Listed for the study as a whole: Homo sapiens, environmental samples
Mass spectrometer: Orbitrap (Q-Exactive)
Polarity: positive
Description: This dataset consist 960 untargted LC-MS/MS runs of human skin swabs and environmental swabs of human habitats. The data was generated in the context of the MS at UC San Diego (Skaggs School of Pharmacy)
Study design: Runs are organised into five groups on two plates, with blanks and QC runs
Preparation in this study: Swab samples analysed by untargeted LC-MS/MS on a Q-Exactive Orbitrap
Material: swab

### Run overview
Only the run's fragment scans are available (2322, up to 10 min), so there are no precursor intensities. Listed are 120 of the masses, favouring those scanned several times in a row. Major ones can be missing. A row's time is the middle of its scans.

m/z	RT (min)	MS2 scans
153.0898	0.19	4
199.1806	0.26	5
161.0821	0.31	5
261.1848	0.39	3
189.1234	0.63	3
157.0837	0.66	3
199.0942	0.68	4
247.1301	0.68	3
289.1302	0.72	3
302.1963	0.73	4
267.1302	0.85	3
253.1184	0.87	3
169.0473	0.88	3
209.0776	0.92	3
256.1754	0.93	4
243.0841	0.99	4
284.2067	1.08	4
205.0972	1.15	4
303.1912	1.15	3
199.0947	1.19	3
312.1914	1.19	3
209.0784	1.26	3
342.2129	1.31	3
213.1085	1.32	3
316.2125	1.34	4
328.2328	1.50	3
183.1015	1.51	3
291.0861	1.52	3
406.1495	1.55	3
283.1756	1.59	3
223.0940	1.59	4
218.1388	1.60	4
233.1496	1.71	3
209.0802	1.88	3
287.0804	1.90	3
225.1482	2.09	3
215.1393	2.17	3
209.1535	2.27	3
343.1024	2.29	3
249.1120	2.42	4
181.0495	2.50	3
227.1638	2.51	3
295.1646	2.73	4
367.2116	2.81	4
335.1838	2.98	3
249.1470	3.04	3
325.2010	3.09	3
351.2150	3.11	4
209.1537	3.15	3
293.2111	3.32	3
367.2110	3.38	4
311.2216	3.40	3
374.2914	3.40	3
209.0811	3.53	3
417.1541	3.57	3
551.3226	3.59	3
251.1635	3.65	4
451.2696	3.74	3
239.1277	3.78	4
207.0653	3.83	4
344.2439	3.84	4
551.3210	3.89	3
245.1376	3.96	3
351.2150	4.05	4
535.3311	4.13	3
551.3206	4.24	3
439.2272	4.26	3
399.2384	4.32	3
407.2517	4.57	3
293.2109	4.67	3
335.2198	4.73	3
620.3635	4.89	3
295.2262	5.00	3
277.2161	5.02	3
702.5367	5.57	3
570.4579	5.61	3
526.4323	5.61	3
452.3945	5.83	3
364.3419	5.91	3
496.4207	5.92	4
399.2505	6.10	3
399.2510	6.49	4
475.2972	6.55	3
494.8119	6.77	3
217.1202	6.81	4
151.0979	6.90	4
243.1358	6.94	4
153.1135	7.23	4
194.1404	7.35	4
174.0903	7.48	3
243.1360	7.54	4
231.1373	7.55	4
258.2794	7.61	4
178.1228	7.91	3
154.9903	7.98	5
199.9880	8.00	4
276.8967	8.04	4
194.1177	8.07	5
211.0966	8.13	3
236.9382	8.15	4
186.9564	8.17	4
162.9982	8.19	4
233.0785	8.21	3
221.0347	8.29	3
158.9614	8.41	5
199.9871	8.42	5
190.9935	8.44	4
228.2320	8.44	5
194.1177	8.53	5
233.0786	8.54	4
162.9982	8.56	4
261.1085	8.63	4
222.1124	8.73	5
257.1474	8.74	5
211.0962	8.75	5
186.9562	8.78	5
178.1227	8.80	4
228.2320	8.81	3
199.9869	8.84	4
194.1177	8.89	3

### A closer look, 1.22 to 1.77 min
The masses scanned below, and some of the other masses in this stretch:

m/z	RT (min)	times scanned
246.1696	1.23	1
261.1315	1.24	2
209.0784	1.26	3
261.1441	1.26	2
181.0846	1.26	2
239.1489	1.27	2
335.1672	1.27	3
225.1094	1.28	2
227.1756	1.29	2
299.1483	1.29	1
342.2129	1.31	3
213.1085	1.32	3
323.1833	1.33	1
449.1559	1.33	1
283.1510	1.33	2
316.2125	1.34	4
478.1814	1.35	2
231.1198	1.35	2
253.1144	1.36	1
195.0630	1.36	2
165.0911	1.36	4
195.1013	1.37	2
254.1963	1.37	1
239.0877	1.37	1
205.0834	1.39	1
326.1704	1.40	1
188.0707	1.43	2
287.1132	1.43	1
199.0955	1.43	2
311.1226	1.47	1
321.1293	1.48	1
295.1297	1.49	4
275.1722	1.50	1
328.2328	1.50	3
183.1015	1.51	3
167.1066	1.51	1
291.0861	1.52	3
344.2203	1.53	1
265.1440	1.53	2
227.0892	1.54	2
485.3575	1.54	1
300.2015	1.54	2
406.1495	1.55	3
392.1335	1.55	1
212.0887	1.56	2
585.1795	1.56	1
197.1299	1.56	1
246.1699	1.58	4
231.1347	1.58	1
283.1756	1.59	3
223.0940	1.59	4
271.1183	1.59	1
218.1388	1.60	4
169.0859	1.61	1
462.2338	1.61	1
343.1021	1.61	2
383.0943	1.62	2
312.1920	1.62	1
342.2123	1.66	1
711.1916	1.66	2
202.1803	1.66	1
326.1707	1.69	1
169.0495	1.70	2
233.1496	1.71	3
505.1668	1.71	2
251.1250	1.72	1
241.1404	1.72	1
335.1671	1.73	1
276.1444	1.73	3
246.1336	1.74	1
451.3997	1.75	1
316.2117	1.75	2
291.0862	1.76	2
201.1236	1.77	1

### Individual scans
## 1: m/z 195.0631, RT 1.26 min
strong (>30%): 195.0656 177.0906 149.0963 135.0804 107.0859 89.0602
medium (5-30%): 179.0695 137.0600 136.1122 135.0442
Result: Ion C10H11O4+, likely [M+H]+ of C10H10O4; structure open.

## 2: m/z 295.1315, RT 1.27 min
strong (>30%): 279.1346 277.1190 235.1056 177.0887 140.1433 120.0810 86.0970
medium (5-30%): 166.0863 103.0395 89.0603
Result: Small ions: 140.1433 C9H18N+, 120.0810 C8H10N+, 103.0395 C4H7O3+, 89.0603 C4H9O2+, 86.0970 C5H12N+. Often a marker: 120.0810 (phenylalanine immonium), 89.0603 (polyethylene glycol unit), 86.0970 (leucine or isoleucine immonium); isomers are possible.

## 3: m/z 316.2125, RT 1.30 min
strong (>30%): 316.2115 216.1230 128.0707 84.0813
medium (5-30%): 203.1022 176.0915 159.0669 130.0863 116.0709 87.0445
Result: Ion C16H30NO5+, likely [M+H]+ of C16H29NO5; structure open. A better scan would help confirm this. (p = 0.73).
Chance of each structure for C16H29NO5 [M+H]+: COC(=O)CCC(=O)OCCN1C(C)(C)CC(O)CC1(C)C: 0.28; C=C(CC(=O)OC)OOCCN1C(C)(C)CC(O)CC1(C)C: 0.13; not listed: 0.59
Peak formulas, by exact mass: 84.0813 C5H10N+; 87.0445 C4H7O2+; 116.0709 C5H10NO2+; 128.0707 C6H10NO2+; 130.0863 C6H12NO2+; 176.0915 C7H14NO4+; 216.1230 C10H18NO4+; 316.2115 C16H30NO5+ precursor

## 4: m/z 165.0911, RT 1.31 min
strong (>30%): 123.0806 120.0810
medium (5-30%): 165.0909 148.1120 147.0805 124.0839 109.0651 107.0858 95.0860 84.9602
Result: Small ions: 120.0810 C8H10N+, 109.0651 C7H9O+, 107.0858 C8H11+, 95.0860 C7H11+. Often a marker: 120.0810 (phenylalanine immonium); isomers are possible.

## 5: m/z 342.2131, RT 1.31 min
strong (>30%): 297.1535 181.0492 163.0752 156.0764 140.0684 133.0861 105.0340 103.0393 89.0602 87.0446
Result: Tentative composition C14H32NO8+. A better scan would help confirm this. (p = 0.90).
Peak formulas, by exact mass: 87.0446 C4H7O2+; 89.0602 C4H9O2+; 103.0393 C4H7O3+; 105.0340 C7H5O+; 133.0861 C6H13O3+; 163.0752 C10H11O2+; 181.0492 C9H9O4+

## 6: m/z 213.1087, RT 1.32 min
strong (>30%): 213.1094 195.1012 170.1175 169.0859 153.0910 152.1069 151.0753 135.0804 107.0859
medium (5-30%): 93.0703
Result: No annotation.

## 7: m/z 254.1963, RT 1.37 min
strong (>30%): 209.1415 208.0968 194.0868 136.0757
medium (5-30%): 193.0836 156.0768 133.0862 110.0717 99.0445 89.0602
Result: Tentative composition C11H28NO5+. A better scan would help confirm this. Much of the strong signal is not assigned to this ion.

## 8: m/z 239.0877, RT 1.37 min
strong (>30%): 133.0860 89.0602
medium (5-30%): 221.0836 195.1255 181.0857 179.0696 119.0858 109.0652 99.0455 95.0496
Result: Small ions: 133.0860 C6H13O3+, 109.0652 C7H9O+, 95.0496 C6H7O+, 89.0602 C4H9O2+. Often a marker: 133.0860 (polyethylene glycol unit), 89.0602 (polyethylene glycol unit); isomers are possible. Formula candidates: C7H15N2O7+ 0.16.

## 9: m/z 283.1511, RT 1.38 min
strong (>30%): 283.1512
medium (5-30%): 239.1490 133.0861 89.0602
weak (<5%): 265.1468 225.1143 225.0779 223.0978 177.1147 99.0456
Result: Tentative composition C13H24NaO5+. A better scan would help confirm this.

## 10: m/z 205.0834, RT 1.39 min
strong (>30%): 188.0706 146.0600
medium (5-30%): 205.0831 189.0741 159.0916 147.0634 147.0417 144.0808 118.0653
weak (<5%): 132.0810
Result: Tentative composition C10H14NaO3+. Much of the strong signal is not assigned to this ion.

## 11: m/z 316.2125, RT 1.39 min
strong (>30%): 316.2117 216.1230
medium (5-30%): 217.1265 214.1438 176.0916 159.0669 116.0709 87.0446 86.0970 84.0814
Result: Ion C16H30NO5+, likely [M+H]+ of C16H29NO5; structure open. A better scan would help confirm this. (p = 0.75).
Chance of each structure for C16H29NO5 [M+H]+: COC(=O)CCC(=O)OCCN1C(C)(C)CC(O)CC1(C)C: 0.28; C=C(CC(=O)OC)OOCCN1C(C)(C)CC(O)CC1(C)C: 0.13; not listed: 0.59
Peak formulas, by exact mass: 84.0814 C5H10N+; 86.0970 C5H12N+; 87.0446 C4H7O2+; 116.0709 C5H10NO2+; 176.0916 C7H14NO4+; 214.1438 C11H20NO3+; 216.1230 C10H18NO4+; 316.2117 C16H30NO5+ precursor

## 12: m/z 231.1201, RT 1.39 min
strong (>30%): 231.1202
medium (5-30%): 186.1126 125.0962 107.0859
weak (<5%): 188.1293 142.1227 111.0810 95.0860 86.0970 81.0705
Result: Small ions: 107.0859 C8H11+, 95.0860 C7H11+, 81.0705 C6H9+.

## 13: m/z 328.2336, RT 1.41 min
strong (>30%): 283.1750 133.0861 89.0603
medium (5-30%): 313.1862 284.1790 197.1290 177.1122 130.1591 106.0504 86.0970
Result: Ion C14H34NO7+, likely [M+NH4]+ of C14H30O7; structure open. (p = 0.80). Class: Organooxygen compounds. A better scan would help confirm this.
Chance of each structure for C14H30O7 [M+NH4]+: CCOCCOCCOCCOCCOCCOCCO: 0.27; CCC(O)COCCOCCOCCOCCOCCO: 0.03; not listed: 0.70
Peak formulas, by exact mass: 89.0603 C4H9O2+; 133.0861 C6H13O3+; 177.1122 C8H17O4+; 283.1750 C12H27O7+

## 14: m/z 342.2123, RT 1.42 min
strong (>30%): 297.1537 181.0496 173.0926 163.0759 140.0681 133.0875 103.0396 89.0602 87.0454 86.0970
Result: The ion is C14H32NO8+. A better scan would help confirm this. (p = 0.95).
Peak formulas, by exact mass: 89.0602 C4H9O2+; 103.0396 C4H7O3+; 163.0759 C10H11O2+; 181.0496 C9H9O4+; 297.1537 C12H25O8+

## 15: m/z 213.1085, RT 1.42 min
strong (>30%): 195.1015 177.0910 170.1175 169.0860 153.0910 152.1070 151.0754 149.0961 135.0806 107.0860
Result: Unknown.

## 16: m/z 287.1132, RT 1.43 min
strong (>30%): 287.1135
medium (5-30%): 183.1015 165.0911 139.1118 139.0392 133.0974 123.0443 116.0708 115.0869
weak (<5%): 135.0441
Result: Small ions: 139.1118 C9H15O+, 139.0392 C7H7O3+, 133.0974 C5H13N2O2+, 123.0443 C7H7O2+, 116.0708 C5H10NO2+, 115.0869 C5H11N2O+.

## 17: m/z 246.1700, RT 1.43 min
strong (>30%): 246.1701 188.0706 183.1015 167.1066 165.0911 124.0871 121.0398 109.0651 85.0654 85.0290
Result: Tentative composition C12H24NO4+.

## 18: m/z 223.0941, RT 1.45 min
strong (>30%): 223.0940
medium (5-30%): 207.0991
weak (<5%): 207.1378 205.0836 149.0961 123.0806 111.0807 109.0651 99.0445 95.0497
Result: Tentative composition C10H16NaO4+. (p = 0.69).
Peak formulas, by exact mass: 95.0497 C6H7O+; 99.0445 C5H7O2+; 109.0651 C7H9O+; 111.0807 C7H11O+; 149.0961 C10H13O+; 205.0836 C10H14NaO3+; 223.0940 C10H16NaO4+ precursor

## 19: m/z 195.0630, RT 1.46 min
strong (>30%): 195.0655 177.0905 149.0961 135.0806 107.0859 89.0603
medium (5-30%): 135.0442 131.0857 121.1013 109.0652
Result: Small ions: 109.0652 C7H9O+, 89.0603 C4H9O2+. Often a marker: 89.0603 (polyethylene glycol unit); isomers are possible.

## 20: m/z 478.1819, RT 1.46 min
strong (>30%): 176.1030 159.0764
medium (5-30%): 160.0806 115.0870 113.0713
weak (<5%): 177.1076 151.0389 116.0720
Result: Small ions: 159.0764 C6H11N2O3+, 115.0870 C5H11N2O+, 113.0713 C5H9N2O+.

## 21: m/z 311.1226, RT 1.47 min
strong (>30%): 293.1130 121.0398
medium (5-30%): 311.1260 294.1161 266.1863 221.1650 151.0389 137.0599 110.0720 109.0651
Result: Neutral losses: H2O to 293.1130. Small ions: 109.0651 C7H9O+.

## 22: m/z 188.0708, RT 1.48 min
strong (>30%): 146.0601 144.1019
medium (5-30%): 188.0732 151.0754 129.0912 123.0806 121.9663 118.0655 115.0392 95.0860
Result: Tentative composition C11H10NO2+. Much of the strong signal is not assigned to this ion.

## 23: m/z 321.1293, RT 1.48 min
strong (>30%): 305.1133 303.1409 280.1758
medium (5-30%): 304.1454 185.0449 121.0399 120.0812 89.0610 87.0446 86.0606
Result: Small ions: 120.0812 C8H10N+, 87.0446 C4H7O2+, 86.0606 C4H8NO+.

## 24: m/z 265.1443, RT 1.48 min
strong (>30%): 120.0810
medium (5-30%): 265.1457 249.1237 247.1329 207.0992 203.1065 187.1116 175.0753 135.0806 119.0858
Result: Neutral losses: C6H10O4 to 119.0858. Small ions: 135.0806 C9H11O+, 120.0810 C8H10N+, 119.0858 C9H11+. Often a marker: 120.0810 (phenylalanine immonium); isomers are possible.

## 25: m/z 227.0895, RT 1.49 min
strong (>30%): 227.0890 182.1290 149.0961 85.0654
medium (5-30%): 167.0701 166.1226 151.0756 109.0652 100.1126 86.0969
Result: Small ions: 149.0961 C10H13O+, 85.0654 C5H9O+.

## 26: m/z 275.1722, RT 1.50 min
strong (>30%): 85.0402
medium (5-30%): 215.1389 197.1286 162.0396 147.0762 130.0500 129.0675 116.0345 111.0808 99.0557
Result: Small ions: 147.0762 C5H11N2O3+, 130.0500 C5H8NO3+, 116.0345 C4H6NO3+, 111.0808 C7H11O+, 99.0557 C4H7N2O+, 85.0402 C3H5N2O+.

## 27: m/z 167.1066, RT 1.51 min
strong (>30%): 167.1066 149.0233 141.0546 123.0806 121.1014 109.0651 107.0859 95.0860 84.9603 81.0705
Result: Neutral losses: CH2O2 to 121.1014, C2H4O2 to 107.0859. Small ions: 121.1014 C9H13+, 109.0651 C7H9O+, 107.0859 C8H11+, 95.0860 C7H11+, 81.0705 C6H9+.

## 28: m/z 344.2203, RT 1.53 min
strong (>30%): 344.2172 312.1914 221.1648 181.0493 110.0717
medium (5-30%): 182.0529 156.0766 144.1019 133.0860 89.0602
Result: Small ions: 144.1019 C7H14NO2+, 133.0860 C6H13O3+, 110.0717 C5H8N3+, 89.0602 C4H9O2+. Often a marker: 133.0860 (polyethylene glycol unit), 110.0717 (histidine immonium), 89.0602 (polyethylene glycol unit); isomers are possible.

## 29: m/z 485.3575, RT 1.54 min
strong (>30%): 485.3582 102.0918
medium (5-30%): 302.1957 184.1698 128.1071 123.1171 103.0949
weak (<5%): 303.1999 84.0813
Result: [M+H]+ of C26H48N2O6, probably CC1(C)CC(OC(=O)CCC(=O)OC2CC(C)(C)N(CCO)C(C)(C)C2)CC(C)(C)N1CCO. (p = 0.72). Class: Piperidines.
Chance of each structure for C26H48N2O6 [M+H]+: CC1(C)CC(OC(=O)CCC(=O)OC2CC(C)(C)N(CCO)C(C)(C)C2)CC(C)(C)N1CCO: 0.72; CCON1C(C)(C)CC(OC(=O)CCC(=O)OC2CC(C)(C)N(OCC)C(C)(C)C2)CC1(C)C: 0.04; not listed: 0.24
Peak formulas, by exact mass: 84.0813 C5H10N+ tetrahydropyridinium (piperidine type); 102.0918 C5H12NO+; 123.1171 C9H15+; 128.1071 C7H14NO+; 184.1698 C11H22NO+; 302.1957 C15H28NO5+; 485.3582 C26H49N2O6+ precursor

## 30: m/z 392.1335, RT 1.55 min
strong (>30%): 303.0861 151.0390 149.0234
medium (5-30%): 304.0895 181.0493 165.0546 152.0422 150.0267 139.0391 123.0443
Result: Ion C19H22NO8+, likely [M+NH4]+ of C19H18O8; structure open. (p = 0.89).
Peak formulas, by exact mass: 123.0443 C7H7O2+; 139.0391 C7H7O3+; 149.0234 C8H5O3+; 151.0390 C8H7O3+; 165.0546 C9H9O3+; 181.0493 C9H9O4+; 303.0861 C16H15O6+

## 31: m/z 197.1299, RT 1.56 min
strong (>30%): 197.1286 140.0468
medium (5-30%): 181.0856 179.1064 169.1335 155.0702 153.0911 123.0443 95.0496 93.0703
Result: Tentative composition C10H17N2O2+. (p = 0.83).
Peak formulas, by exact mass: 93.0703 C7H9+; 95.0496 C6H7O+; 123.0443 C7H7O2+; 153.0911 C9H13O2+; 169.1335 C9H17N2O+; 197.1286 C10H17N2O2+ precursor

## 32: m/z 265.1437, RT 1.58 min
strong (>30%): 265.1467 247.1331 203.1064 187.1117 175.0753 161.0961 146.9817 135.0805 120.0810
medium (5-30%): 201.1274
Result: Neutral losses: H2O to 247.1331, CH2O2 + H2O to 201.1274. Small ions: 135.0805 C9H11O+, 120.0810 C8H10N+. Often a marker: 120.0810 (phenylalanine immonium); isomers are possible.

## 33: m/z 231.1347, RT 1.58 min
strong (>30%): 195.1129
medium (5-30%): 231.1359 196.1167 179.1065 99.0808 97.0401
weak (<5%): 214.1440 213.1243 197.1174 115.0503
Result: Neutral losses: 2 H2O to 195.1129. Formula candidates: C10H19N2O4+ 0.60. The first would be C10H18N2O4 as [M+H]+. Assuming C10H19N2O4+: fragments: 213.1243 C10H17N2O3+, 195.1129 C10H15N2O2+, 115.0503 C4H7N2O2+, 99.0808 C6H11O+, 97.0401 C4H5N2O+.

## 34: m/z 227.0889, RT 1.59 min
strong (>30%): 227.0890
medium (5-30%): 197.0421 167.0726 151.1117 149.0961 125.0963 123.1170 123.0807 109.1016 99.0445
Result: Small ions: 99.0445 C5H7O2+.

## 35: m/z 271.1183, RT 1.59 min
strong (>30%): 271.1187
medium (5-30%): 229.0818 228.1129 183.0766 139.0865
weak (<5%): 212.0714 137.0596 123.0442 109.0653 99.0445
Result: Neutral losses: HNCO to 228.1129, C6H10O5 to 109.0653. Small ions: 123.0442 C7H7O2+, 109.0653 C7H9O+, 99.0445 C5H7O2+.

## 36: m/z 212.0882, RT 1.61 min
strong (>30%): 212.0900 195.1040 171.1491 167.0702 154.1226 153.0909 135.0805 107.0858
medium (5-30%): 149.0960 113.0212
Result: Tentative composition C8H15NNaO4+. Much of the strong signal is not assigned to this ion.

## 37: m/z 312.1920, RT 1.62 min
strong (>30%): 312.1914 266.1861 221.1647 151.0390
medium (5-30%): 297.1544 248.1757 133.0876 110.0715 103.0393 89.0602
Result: Ion C15H26N3O4+, likely [M+H]+ of C15H25N3O4; structure open. (p = 0.87). Class: Carboxylic acids and derivatives.
Peak formulas, by exact mass: 103.0393 C4H7O3+; 110.0715 C5H8N3+; 151.0390 C8H7O3+; 221.1647 C13H21N2O+; 248.1757 C14H22N3O+; 266.1861 C14H24N3O2+; 312.1914 C15H26N3O4+ precursor

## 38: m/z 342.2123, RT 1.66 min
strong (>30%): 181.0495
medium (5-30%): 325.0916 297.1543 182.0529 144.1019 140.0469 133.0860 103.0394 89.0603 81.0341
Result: Tentative composition C14H32NO8+. (p = 0.67).
Peak formulas, by exact mass: 81.0341 C5H5O+; 89.0603 C4H9O2+; 103.0394 C4H7O3+; 133.0860 C6H13O3+; 181.0495 C9H9O4+; 297.1543 C12H25O8+

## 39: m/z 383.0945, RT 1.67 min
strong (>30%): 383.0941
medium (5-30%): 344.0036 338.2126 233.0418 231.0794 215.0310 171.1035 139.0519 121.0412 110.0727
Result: No annotation.

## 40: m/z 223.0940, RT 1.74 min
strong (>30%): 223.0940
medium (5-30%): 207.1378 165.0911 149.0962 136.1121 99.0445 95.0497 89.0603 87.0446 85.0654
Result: Tentative composition C10H16NaO4+. (p = 0.58).
Peak formulas, by exact mass: 85.0654 C5H9O+; 87.0446 C4H7O2+; 89.0603 C4H9O2+; 95.0497 C6H7O+; 99.0445 C5H7O2+; 149.0962 C10H13O+; 165.0911 C10H13O2+; 223.0940 C10H16NaO4+ precursor

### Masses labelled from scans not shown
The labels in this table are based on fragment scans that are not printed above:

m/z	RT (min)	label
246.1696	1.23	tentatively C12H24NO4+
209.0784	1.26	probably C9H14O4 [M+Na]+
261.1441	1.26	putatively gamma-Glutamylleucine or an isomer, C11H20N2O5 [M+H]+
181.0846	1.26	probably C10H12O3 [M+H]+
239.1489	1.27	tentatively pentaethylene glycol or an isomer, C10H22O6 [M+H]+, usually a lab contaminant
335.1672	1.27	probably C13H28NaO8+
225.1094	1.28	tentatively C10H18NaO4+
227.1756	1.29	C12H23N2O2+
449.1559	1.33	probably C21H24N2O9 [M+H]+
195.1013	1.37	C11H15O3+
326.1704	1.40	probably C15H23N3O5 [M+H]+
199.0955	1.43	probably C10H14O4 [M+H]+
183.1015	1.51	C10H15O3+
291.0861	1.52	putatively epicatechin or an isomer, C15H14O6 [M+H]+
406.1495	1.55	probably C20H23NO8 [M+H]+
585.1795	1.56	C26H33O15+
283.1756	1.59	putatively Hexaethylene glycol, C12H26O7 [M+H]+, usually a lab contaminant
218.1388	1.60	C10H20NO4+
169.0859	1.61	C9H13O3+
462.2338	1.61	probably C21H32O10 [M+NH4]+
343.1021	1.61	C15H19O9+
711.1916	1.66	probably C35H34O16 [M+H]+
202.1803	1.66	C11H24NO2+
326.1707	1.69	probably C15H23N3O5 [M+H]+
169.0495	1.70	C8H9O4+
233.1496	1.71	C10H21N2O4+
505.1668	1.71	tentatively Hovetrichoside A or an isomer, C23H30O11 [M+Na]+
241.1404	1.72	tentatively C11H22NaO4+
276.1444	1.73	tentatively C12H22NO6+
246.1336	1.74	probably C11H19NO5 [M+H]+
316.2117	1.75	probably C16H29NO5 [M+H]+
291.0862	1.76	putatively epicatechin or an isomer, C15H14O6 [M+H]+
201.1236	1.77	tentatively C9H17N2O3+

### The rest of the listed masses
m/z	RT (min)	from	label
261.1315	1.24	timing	probably [M+Na]+ of the molecule that gives 239.1489 (tentatively pentaethylene glycol or an isomer), usually a lab contaminant
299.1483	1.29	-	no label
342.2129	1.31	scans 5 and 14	tentatively C14H32NO8+
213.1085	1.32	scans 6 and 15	no label
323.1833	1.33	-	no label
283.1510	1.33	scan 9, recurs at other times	tentatively C13H24NaO5+ (perhaps background, or a peak's tail)
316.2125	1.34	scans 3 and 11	probably C16H29NO5 [M+H]+
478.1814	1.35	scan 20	no label
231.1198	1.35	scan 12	no label
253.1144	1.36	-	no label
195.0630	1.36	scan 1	probably C10H10O4 [M+H]+
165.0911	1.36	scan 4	no label
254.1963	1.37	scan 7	tentatively C11H28NO5+ (the spectrum may be mixed)
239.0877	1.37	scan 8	no label
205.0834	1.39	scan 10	tentatively C10H14NaO3+ (the spectrum may be mixed)
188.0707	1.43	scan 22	tentatively C11H10NO2+ (the spectrum may be mixed)
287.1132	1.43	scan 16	no label
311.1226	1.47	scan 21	no label
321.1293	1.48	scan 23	no label
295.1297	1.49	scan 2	no label
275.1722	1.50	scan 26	no label
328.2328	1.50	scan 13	probably C14H30O7 [M+NH4]+
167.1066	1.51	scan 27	no label
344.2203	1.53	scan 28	no label
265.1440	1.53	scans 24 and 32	no label
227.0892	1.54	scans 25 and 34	no label
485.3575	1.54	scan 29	likely CC1(C)CC(OC(=O)CCC(=O)OC2CC(C)(C)N(CCO)C(C)(C)C2)CC(C)(C)N1CCO, C26H48N2O6 [M+H]+, usually a lab contaminant
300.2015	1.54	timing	probably [M+NH4]+ of the molecule that gives 283.1756 (putatively Hexaethylene glycol), usually a lab contaminant
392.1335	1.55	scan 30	probably C19H18O8 [M+NH4]+
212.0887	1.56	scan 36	tentatively C8H15NNaO4+ (the spectrum may be mixed)
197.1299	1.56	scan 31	tentatively C10H17N2O2+
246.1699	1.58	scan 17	tentatively C12H24NO4+
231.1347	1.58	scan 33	no label
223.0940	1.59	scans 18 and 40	tentatively C10H16NaO4+
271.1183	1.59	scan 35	no label
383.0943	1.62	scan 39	no label
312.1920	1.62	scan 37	probably C15H25N3O4 [M+H]+
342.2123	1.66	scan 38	tentatively C14H32NO8+
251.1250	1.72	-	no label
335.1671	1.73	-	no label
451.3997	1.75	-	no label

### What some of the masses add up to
- At 1.27 min, 2 masses probably come from one molecule, tentatively pentaethylene glycol or an isomer (C10H22O6), usually a lab contaminant: 239.1489 [M+H]+ and 261.1315 [M+Na]+.
- At 1.59 min, 2 masses probably come from one molecule, putatively Hexaethylene glycol (C12H26O7), usually a lab contaminant: 283.1756 [M+H]+ and 300.2015 [M+NH4]+.